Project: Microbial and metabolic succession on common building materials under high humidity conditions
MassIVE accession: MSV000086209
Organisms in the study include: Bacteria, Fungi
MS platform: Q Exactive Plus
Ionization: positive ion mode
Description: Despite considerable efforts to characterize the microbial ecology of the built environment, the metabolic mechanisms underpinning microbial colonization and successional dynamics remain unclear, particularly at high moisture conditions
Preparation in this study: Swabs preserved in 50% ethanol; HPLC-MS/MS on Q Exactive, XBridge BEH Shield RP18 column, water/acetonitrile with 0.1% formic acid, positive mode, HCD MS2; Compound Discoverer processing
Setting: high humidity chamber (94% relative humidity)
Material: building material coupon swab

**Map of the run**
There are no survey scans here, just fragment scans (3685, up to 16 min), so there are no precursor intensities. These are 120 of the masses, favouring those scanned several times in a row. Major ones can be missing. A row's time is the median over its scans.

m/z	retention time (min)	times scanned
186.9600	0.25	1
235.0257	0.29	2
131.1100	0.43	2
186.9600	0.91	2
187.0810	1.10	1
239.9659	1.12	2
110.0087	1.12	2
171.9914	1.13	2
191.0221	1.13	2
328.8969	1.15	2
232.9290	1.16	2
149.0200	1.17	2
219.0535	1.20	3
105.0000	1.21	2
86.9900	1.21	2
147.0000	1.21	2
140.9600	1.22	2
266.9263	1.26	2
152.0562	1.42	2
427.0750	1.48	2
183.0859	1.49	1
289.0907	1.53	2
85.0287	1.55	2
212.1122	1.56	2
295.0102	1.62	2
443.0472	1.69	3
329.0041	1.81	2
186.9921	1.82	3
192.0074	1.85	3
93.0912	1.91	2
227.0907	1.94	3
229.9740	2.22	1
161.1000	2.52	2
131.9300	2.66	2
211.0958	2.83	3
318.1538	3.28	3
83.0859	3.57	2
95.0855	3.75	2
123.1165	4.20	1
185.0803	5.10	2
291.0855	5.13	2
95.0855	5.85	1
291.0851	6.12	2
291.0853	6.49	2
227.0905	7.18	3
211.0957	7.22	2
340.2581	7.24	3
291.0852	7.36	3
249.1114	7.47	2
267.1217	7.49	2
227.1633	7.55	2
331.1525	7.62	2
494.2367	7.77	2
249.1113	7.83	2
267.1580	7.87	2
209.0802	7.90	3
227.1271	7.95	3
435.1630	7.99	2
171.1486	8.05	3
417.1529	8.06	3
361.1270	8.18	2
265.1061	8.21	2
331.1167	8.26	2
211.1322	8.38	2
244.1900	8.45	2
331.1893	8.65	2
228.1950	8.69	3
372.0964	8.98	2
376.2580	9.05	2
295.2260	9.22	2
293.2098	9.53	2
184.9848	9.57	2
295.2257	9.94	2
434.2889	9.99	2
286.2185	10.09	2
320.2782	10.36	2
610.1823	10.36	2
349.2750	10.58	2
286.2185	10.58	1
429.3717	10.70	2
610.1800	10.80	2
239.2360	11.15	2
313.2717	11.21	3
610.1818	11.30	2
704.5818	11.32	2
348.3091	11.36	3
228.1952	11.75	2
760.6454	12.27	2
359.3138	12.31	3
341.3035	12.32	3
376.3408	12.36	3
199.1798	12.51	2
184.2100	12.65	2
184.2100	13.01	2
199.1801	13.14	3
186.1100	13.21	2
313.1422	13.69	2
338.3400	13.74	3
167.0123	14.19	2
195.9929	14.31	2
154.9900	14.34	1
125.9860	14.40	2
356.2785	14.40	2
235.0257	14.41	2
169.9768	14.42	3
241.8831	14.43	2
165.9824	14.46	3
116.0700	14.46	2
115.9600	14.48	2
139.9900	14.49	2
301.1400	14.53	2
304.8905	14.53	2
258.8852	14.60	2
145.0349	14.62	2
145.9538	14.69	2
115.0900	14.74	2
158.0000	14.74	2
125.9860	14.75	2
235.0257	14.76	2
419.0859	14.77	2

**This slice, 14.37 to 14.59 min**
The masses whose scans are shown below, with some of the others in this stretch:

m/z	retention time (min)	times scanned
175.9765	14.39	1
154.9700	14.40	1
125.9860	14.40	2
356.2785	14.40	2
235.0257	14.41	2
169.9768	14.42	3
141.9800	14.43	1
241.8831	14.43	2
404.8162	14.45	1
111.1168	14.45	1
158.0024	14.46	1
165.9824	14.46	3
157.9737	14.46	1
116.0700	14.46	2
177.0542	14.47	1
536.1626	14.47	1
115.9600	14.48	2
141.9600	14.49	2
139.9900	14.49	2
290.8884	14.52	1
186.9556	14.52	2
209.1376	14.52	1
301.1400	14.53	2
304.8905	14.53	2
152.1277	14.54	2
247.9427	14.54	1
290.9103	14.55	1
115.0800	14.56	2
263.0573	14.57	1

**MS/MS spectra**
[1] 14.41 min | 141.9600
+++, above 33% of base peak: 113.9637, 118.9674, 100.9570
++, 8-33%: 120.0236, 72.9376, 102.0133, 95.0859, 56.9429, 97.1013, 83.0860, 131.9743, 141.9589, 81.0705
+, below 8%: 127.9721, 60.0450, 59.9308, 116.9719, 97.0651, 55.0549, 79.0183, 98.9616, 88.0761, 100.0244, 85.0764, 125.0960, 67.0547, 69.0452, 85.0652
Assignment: No annotation.

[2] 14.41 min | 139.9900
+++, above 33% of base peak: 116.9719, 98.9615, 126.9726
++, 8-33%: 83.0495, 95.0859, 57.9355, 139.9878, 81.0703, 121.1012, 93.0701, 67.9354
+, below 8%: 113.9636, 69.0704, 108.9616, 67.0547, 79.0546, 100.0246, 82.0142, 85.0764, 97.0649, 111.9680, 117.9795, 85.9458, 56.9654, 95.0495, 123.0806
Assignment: Likely inorganic or metal-containing ion. This scan alone may not settle the call.

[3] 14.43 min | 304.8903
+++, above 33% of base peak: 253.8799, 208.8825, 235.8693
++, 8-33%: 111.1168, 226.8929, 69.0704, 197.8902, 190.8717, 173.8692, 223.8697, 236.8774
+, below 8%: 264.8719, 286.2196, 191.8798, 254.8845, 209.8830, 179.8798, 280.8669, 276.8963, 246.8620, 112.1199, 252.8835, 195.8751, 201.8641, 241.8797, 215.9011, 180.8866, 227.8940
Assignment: Likely inorganic or metal-containing ion.

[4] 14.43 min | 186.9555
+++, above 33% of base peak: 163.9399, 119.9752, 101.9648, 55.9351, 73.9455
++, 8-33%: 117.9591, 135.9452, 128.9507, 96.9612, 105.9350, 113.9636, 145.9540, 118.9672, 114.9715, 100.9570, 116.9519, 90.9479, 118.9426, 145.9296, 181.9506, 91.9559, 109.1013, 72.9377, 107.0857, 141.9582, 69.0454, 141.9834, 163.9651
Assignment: Likely inorganic or metal-containing ion.

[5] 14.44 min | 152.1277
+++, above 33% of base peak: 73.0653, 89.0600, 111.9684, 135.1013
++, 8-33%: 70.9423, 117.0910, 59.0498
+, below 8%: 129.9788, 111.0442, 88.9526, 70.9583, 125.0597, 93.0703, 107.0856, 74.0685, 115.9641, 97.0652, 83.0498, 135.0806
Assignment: [M+NH4]+ of C6H14O3; a weak lead is 2-(2-Ethoxyethoxy)ethanol, CCOCCOCCO or something close to it. Likely class: Organooxygen compounds.
Chance of each structure for C6H14O3 [M+NH4]+:
  2-(2-Ethoxyethoxy)ethanol, CCOCCOCCO 0.38
  not listed 0.62
Peaks:
  59.0498 C3H7O+
  73.0653 C4H9O+
  89.0600 C4H9O2+
  117.0910 C6H13O2+ (H2O + NH3 lost)
  135.1013 C6H15O3+ (NH3 lost)

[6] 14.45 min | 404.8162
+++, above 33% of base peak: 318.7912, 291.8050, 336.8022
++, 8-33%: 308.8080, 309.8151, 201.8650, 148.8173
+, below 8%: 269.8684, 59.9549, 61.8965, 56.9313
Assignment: Likely inorganic or metal-containing ion.

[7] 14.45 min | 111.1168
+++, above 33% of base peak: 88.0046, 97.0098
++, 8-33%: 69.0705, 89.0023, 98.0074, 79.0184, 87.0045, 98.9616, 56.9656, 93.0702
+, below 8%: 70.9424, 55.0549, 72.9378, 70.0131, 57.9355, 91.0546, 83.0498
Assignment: Composition C8H15+; not identified further. This scan alone may not settle the call. Some main peaks are unassigned, so the spectrum may be mixed.

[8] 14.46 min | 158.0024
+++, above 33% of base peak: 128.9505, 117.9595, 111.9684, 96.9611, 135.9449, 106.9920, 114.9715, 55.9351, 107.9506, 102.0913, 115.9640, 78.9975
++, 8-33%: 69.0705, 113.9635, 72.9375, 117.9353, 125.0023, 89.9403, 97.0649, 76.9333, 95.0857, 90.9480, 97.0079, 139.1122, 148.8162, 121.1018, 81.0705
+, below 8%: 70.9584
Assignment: Likely inorganic or metal-containing ion.

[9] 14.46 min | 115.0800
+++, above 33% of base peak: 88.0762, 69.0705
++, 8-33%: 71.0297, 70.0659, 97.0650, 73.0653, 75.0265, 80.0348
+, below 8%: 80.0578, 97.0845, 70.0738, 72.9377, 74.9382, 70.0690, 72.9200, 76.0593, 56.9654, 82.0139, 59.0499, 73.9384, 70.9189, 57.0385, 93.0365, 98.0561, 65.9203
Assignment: Not annotated.

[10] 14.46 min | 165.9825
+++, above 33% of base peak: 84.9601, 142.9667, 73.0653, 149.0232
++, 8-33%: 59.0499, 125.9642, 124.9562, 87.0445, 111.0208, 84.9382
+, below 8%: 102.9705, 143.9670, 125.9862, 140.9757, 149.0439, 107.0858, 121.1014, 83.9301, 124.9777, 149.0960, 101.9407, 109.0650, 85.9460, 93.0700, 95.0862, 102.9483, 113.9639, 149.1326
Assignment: Likely inorganic or metal-containing ion.

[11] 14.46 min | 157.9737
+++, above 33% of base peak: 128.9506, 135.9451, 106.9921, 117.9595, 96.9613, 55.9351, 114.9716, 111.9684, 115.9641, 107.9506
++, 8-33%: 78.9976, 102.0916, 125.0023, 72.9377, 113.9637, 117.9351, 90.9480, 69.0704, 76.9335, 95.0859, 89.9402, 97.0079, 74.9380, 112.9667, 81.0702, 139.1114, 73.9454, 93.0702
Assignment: Likely inorganic or metal-containing ion.

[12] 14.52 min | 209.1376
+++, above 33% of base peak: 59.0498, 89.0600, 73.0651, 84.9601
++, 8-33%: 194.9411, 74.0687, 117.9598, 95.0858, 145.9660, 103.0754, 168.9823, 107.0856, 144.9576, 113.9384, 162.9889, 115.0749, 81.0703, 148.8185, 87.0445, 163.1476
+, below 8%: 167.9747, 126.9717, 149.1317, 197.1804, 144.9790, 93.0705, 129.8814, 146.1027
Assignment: Ion C9H21O5+, likely [M+H]+ of C9H20O5; structure open.
Chance of each structure for C9H20O5 [M+H]+:
  COCCOCCOCCOCCO 0.47
  1-(2-methoxyethoxy)-3-(2-methoxyethylperoxy)propane, COCCOCCCOOCCOC 0.05
  not listed 0.48
Peaks:
  59.0498 C3H7O+ (C6H14O4 lost)
  73.0651 C4H9O+ (C5H12O4 lost)
  81.0703 C6H9+
  87.0445 C4H7O2+
  89.0600 C4H9O2+ (C5H12O3 lost)
  93.0705 C7H9+
  95.0858 C7H11+
  103.0754 C5H11O2+ (C4H10O3 lost)
  107.0856 C8H11+
  115.0749 C6H11O2+

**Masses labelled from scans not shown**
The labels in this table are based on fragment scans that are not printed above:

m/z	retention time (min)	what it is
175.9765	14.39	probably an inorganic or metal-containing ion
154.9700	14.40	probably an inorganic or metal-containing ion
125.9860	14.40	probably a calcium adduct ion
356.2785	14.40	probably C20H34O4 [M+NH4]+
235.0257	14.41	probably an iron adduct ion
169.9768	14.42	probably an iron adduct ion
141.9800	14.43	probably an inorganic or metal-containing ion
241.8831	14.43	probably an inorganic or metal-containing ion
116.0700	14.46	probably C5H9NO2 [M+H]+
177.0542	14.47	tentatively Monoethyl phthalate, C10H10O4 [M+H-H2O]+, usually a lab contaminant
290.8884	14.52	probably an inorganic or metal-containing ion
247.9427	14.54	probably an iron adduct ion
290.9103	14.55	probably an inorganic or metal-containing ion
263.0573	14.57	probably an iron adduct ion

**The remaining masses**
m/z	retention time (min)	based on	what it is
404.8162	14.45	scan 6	probably an inorganic or metal-containing ion
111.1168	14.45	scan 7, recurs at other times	probably C8H15+ (the spectrum may be mixed) (perhaps background, or a peak's tail)
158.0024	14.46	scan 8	probably an inorganic or metal-containing ion
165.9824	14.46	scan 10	probably an inorganic or metal-containing ion
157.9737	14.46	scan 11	probably an inorganic or metal-containing ion
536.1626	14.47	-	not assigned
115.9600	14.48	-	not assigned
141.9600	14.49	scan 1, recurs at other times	not assigned (perhaps background, or a peak's tail)
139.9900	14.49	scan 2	probably an inorganic or metal-containing ion
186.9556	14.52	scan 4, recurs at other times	probably an inorganic or metal-containing ion (perhaps background, or a peak's tail)
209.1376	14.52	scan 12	probably C9H20O5 [M+H]+
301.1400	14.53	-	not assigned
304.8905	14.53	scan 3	probably an inorganic or metal-containing ion
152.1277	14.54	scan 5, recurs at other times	tentatively 2-(2-Ethoxyethoxy)ethanol or an isomer, C6H14O3 [M+NH4]+, usually a lab contaminant (perhaps background, or a peak's tail)
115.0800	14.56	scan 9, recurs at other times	not assigned (perhaps background, or a peak's tail)